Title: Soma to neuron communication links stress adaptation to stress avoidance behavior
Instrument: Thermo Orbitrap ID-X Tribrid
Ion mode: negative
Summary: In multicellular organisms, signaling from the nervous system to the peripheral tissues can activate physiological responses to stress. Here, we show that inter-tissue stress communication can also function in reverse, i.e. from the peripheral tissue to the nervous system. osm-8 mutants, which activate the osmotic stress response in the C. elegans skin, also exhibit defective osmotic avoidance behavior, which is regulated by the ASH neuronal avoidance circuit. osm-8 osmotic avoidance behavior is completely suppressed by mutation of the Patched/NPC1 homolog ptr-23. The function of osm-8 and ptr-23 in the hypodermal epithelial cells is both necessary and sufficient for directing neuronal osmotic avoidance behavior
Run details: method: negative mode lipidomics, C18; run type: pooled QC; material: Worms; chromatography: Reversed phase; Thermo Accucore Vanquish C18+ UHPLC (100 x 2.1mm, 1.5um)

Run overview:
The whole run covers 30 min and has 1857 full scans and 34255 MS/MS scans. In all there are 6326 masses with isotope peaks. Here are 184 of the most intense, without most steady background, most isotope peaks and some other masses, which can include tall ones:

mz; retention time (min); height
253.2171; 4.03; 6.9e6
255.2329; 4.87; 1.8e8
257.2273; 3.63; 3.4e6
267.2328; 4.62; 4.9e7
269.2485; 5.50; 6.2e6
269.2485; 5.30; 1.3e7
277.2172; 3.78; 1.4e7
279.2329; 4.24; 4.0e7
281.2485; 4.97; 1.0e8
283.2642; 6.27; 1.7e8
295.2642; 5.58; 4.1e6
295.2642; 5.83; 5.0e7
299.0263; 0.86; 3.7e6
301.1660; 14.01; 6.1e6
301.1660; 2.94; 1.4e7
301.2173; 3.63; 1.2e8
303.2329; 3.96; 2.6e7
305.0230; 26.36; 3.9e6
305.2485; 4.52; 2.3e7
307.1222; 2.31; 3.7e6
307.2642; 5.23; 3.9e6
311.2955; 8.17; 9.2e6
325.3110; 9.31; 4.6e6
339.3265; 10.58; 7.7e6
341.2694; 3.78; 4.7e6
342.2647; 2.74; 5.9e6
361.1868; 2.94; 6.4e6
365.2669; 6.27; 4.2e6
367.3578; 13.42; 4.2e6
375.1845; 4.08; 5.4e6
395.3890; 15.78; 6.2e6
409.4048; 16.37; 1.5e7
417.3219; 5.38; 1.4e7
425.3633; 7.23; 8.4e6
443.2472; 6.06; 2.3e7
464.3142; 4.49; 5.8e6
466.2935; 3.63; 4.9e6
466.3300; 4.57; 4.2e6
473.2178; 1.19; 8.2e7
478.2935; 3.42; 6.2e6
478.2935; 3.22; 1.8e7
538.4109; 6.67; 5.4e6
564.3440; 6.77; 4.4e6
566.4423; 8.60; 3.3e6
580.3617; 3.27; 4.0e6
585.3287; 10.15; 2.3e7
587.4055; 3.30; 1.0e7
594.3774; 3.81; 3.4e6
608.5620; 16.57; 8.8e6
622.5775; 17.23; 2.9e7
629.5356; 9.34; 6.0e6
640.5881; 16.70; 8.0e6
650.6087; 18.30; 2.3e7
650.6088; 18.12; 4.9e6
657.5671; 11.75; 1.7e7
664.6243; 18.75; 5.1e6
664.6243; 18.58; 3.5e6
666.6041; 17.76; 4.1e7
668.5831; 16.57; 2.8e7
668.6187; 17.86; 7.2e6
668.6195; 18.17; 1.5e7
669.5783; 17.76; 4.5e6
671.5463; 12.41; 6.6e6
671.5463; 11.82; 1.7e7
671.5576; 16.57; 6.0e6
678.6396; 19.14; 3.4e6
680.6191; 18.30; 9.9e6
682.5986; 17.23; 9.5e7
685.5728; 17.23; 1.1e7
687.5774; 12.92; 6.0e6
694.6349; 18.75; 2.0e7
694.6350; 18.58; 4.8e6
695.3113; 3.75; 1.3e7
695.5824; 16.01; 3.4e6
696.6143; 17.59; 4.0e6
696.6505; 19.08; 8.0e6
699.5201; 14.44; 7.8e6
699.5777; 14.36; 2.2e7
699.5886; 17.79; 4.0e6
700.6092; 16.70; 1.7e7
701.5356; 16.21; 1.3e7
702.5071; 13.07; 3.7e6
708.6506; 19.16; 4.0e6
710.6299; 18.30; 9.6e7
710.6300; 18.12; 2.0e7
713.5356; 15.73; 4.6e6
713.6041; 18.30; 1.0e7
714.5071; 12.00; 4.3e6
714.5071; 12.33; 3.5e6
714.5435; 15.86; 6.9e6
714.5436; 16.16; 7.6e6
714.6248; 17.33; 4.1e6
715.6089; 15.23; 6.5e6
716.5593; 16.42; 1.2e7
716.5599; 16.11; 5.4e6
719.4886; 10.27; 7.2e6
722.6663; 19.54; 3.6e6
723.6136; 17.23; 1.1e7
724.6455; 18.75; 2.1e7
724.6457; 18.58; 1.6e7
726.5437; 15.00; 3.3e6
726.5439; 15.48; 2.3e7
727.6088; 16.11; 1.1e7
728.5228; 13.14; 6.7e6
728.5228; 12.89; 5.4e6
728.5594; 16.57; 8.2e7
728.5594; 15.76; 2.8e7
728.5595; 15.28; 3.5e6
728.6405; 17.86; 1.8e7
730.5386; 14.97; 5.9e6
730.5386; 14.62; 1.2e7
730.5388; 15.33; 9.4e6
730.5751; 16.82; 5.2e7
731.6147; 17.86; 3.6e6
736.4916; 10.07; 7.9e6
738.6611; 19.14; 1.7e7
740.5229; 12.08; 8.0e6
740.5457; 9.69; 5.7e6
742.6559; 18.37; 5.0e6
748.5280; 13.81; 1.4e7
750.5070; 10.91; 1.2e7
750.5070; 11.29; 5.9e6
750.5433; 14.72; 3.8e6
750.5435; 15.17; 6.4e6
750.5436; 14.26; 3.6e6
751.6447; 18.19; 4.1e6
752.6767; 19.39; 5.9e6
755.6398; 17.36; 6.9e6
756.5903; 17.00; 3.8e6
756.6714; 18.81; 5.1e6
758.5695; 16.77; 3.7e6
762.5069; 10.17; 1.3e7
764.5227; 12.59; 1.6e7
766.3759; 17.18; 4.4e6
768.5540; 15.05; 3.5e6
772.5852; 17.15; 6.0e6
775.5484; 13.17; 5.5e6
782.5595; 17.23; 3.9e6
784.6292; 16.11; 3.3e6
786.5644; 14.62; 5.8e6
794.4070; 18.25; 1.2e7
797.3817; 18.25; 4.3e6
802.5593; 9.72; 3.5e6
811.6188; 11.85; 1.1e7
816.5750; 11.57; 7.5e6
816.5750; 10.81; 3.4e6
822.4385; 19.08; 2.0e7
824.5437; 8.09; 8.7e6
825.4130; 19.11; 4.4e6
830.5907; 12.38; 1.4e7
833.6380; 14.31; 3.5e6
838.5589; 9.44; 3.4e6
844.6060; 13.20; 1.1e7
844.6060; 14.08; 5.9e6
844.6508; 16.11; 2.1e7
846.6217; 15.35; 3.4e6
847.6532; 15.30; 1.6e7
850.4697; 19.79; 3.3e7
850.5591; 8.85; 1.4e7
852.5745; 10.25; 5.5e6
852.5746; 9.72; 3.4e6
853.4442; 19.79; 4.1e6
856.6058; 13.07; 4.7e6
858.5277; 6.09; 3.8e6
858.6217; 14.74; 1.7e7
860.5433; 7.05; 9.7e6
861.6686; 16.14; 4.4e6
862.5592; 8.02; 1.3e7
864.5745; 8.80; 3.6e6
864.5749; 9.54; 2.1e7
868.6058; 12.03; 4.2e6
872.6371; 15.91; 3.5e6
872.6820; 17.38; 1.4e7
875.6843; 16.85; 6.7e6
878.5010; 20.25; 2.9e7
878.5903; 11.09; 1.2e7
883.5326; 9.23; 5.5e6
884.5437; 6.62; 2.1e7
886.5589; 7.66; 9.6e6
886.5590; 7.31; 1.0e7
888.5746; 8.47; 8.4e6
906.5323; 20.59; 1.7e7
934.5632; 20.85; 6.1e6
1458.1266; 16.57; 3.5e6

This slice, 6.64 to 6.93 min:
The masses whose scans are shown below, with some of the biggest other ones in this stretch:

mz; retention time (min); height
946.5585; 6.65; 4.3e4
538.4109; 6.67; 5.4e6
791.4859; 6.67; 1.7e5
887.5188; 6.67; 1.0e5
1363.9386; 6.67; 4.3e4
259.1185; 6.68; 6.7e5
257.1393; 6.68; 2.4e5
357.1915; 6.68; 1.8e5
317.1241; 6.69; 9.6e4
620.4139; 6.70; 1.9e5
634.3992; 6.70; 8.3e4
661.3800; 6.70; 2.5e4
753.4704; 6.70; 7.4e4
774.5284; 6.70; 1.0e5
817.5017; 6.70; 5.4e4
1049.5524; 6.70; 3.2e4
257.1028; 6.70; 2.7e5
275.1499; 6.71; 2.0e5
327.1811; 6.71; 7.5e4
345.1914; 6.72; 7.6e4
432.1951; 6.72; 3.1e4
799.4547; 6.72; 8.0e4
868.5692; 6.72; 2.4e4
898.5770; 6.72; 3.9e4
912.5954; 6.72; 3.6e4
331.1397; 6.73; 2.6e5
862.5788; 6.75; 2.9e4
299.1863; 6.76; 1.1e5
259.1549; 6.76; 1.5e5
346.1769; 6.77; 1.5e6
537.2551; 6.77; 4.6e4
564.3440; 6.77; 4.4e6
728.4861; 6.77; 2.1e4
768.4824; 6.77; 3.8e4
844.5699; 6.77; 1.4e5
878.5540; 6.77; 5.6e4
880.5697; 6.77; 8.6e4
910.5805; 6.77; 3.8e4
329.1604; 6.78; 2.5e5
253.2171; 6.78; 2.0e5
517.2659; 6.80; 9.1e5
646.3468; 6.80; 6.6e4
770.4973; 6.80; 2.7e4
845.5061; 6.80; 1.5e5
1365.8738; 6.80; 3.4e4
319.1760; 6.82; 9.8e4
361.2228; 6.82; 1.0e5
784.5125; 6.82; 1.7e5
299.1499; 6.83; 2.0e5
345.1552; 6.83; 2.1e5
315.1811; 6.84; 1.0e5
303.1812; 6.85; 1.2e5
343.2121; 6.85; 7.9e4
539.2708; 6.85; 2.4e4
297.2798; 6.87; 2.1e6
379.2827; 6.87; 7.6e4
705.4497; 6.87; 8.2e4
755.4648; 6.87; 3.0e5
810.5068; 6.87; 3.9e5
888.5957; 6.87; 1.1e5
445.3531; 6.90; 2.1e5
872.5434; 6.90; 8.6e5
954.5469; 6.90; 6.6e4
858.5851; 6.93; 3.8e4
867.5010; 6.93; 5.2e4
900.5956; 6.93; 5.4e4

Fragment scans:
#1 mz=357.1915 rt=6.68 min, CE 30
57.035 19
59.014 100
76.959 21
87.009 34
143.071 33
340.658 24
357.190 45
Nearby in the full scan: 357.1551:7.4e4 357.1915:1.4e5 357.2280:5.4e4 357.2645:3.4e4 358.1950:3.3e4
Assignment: Peaks explained: 143.071 C7H11O3-, 87.009 C3H3O3-, 59.014 C2H3O2-, 57.035 C3H5O-. The ion is C18H29O7-.

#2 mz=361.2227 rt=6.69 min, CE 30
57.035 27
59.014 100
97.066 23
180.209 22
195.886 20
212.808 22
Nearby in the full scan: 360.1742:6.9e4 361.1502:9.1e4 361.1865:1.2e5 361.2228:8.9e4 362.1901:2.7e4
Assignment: Fragments: 97.066 C6H9O-, 59.014 C2H3O2-, 57.035 C3H5O-. The ion is C18H33O7-.

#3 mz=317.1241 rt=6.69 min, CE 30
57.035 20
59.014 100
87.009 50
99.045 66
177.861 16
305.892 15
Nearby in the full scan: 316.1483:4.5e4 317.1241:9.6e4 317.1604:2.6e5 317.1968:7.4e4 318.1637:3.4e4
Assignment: Assigned ions: 99.045 C5H7O2-, 87.009 C3H3O3-, 59.014 C2H3O2-. The ion is C14H21O8-.

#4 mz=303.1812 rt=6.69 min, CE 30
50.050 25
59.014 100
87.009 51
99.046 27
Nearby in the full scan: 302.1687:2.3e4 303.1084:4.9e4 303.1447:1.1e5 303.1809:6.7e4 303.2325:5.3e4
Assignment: Assigned product ions: 87.009 C3H3O3-, 59.014 C2H3O2-. The ion is C15H27O6-.

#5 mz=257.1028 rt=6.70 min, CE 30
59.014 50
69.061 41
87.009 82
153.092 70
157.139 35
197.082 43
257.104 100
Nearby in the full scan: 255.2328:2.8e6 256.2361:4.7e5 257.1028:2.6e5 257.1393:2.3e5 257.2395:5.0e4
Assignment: Assigned product ions: 153.092 C9H13O2-, 87.009 C3H3O3-. The ion is C12H17O6-.

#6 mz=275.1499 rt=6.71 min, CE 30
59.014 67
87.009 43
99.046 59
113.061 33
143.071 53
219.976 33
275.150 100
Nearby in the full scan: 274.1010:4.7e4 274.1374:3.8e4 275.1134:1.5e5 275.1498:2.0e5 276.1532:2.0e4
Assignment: Fragment formulas: 143.071 C7H11O3-, 113.061 C6H9O2-, 99.046 C5H7O2-, 87.009 C3H3O3-, 59.014 C2H3O2-. The ion is C13H23O6-.

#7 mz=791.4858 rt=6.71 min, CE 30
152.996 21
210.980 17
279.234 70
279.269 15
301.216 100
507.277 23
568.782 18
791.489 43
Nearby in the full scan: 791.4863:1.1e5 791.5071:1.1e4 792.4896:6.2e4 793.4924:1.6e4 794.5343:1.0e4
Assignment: Fragment formulas: 301.216 C20H29O2-, 279.269 C19H35O-, 279.234 C18H31O2-, 152.996 C3H6O5P-. [M-H]- of PG 18:2_20:5, C44H73O10P (rule-based lipid annotation).

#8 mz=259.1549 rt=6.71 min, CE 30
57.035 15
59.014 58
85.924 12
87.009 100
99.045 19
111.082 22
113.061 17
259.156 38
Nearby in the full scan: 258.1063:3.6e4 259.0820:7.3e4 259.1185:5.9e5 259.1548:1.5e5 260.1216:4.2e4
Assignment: Assigned product ions: 111.082 C7H11O-, 99.045 C5H7O2-, 87.009 C3H3O3-, 59.014 C2H3O2-. The ion is C13H23O5-.

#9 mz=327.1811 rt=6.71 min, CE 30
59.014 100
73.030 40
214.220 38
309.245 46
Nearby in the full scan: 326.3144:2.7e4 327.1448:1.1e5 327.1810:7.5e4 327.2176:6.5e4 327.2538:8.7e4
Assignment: The ion is C17H27O6-.

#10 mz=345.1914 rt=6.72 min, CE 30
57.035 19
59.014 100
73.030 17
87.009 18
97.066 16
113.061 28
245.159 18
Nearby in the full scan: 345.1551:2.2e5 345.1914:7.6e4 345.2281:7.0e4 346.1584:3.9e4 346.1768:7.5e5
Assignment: Assigned ions: 113.061 C6H9O2-, 87.009 C3H3O3-, 59.014 C2H3O2-, 57.035 C3H5O-. The ion is C17H29O7-.

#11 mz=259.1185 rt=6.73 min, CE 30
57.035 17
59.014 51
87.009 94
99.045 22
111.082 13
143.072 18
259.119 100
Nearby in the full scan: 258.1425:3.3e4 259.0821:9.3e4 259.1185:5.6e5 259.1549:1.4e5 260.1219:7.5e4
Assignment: Fragment formulas: 99.045 C5H7O2-, 87.009 C3H3O3-, 59.014 C2H3O2-. The ion is C12H19O6-.

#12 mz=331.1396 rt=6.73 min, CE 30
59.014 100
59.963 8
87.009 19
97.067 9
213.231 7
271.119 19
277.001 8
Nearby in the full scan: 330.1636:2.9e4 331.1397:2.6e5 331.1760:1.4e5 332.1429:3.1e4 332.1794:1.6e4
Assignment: Assigned product ions: 271.119 C13H19O6-, 87.009 C3H3O3-, 59.014 C2H3O2-. The ion is C15H23O8-.

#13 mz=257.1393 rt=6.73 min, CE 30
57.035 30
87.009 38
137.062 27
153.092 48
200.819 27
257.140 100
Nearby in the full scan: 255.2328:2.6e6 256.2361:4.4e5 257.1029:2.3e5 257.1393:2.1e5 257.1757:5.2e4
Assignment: Fragments: 153.092 C9H13O2-, 87.009 C3H3O3-, 57.035 C3H5O-. The ion is C13H21O5-.

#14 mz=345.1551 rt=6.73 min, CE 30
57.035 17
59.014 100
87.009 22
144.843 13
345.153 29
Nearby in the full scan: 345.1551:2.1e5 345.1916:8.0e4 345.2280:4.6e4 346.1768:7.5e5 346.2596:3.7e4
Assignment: Fragments: 87.009 C3H3O3-, 59.014 C2H3O2-, 57.035 C3H5O-. The ion is C16H25O8-.

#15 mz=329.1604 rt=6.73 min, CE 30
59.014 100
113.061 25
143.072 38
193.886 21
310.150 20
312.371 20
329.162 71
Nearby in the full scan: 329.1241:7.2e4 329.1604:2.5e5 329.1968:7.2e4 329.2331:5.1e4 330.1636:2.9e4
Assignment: Fragments: 143.072 C7H11O3-, 59.014 C2H3O2-. The ion is C16H25O7-.

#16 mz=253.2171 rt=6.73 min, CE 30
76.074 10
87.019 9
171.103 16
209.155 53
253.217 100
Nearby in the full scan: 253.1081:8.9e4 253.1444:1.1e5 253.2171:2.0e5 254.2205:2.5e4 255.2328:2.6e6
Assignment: The ion is C16H29O2-. Possibly formed in the source.

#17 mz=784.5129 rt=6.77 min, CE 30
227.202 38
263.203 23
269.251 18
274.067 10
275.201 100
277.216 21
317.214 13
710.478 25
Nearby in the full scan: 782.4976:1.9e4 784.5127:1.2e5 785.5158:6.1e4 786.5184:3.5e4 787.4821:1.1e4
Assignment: Assigned product ions: 710.478 C39H69NO8P-, 275.201 C18H27O2-, 227.202 C14H27O2-. Fragments are those of a phosphatidylcholine. Mass fits PC 14:0_18:4, C40H72NO8P, as [M+CH3COO]-.

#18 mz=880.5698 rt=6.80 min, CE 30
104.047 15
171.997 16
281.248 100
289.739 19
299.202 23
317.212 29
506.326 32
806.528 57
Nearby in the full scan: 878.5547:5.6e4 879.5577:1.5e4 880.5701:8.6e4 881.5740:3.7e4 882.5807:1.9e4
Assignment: Assigned ions: 506.326 C25H49NO7P-, 317.212 C20H29O3-, 281.248 C18H33O2-. Likely formula C46H80NO9P ([M+CH3COO]-, ion C48H83NO11P-). Likely class: Glycerophospholipids.

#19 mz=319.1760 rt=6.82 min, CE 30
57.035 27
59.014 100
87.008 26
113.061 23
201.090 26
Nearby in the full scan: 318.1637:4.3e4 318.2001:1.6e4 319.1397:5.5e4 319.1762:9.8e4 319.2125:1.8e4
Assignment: Assigned ions: 113.061 C6H9O2-, 87.008 C3H3O3-, 59.014 C2H3O2-, 57.035 C3H5O-. Tentative composition C15H27O7-.

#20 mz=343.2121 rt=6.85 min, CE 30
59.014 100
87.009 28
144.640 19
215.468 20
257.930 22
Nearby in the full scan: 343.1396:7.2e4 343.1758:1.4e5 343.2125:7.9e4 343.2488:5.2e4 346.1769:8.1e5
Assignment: Fragments: 87.009 C3H3O3-, 59.014 C2H3O2-. The ion is C18H31O6-. The spectrum may be mixed.

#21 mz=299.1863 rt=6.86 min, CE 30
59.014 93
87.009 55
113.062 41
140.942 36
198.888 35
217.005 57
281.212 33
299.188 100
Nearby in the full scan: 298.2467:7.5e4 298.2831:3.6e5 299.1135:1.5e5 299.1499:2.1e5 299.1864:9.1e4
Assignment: Fragments: 87.009 C3H3O3-, 59.014 C2H3O2-. Tentative composition C16H27O5-. The spectrum may be mixed.

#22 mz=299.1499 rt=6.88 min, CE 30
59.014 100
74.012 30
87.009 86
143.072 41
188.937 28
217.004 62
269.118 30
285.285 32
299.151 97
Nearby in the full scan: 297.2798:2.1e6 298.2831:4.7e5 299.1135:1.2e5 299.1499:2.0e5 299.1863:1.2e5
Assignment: Tentative composition C15H23O6-. A better scan would help confirm this. The spectrum may be mixed.

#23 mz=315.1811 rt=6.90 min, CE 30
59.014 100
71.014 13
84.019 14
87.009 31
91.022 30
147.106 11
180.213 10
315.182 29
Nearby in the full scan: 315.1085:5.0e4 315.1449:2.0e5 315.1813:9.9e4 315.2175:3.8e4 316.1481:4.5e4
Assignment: The ion is C16H27O6-. A better scan would help confirm this. The spectrum may be mixed.

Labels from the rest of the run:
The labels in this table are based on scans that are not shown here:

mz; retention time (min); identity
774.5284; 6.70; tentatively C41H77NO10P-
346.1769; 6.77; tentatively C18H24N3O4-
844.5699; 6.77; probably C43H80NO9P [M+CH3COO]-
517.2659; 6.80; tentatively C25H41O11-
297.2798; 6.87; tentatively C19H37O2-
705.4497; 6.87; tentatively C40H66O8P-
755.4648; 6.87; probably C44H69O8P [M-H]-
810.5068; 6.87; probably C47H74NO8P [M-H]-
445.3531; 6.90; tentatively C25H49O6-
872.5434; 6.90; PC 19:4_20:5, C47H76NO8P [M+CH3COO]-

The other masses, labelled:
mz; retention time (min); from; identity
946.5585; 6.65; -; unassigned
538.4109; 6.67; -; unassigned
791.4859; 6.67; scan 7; PG 18:2_20:5 or its isomer BMP, C44H73O10P [M-H]-
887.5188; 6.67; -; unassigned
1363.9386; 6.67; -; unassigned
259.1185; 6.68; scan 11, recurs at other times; C12H19O6- (perhaps background, or a peak's tail)
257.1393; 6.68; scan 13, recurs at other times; C13H21O5- (perhaps background, or a peak's tail)
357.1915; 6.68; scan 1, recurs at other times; C18H29O7- (perhaps background, or a peak's tail)
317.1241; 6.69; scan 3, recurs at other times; C14H21O8- (perhaps background, or a peak's tail)
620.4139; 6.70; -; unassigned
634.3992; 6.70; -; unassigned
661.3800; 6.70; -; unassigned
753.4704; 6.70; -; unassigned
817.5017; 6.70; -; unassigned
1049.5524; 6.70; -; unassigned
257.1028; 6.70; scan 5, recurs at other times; C12H17O6- (perhaps background, or a peak's tail)
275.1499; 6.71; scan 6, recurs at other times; C13H23O6- (perhaps background, or a peak's tail)
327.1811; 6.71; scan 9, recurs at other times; C17H27O6- (perhaps background, or a peak's tail)
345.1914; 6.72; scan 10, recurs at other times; C17H29O7- (perhaps background, or a peak's tail)
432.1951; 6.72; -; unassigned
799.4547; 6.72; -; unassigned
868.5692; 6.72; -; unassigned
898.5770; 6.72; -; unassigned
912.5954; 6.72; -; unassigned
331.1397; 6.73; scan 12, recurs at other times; C15H23O8- (perhaps background, or a peak's tail)
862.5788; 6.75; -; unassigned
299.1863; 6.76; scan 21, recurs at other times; tentatively C16H27O5- (the spectrum may be mixed) (perhaps background, or a peak's tail)
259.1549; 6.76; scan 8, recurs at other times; C13H23O5- (perhaps background, or a peak's tail)
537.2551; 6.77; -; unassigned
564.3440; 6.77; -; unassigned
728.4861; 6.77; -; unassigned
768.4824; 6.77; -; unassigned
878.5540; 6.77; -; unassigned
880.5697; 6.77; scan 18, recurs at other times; probably C46H80NO9P [M+CH3COO]- (perhaps background, or a peak's tail)
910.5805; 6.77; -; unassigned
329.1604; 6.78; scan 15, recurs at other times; C16H25O7- (perhaps background, or a peak's tail)
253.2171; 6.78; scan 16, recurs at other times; C16H29O2- (perhaps background, or a peak's tail)
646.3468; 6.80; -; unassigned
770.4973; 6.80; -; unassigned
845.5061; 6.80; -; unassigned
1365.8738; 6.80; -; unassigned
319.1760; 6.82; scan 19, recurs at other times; tentatively C15H27O7- (perhaps background, or a peak's tail)
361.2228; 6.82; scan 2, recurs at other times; C18H33O7- (perhaps background, or a peak's tail)
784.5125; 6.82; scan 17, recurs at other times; PC 14:0_18:4, C40H72NO8P [M+CH3COO]- (perhaps background, or a peak's tail)
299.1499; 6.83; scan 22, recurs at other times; tentatively C15H23O6- (the spectrum may be mixed) (perhaps background, or a peak's tail)
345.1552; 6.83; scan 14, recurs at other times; C16H25O8- (perhaps background, or a peak's tail)
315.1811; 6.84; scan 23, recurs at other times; probably C16H27O6- (the spectrum may be mixed) (perhaps background, or a peak's tail)
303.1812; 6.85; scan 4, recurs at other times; C15H27O6- (perhaps background, or a peak's tail)
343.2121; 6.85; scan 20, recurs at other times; C18H31O6- (the spectrum may be mixed) (perhaps background, or a peak's tail)
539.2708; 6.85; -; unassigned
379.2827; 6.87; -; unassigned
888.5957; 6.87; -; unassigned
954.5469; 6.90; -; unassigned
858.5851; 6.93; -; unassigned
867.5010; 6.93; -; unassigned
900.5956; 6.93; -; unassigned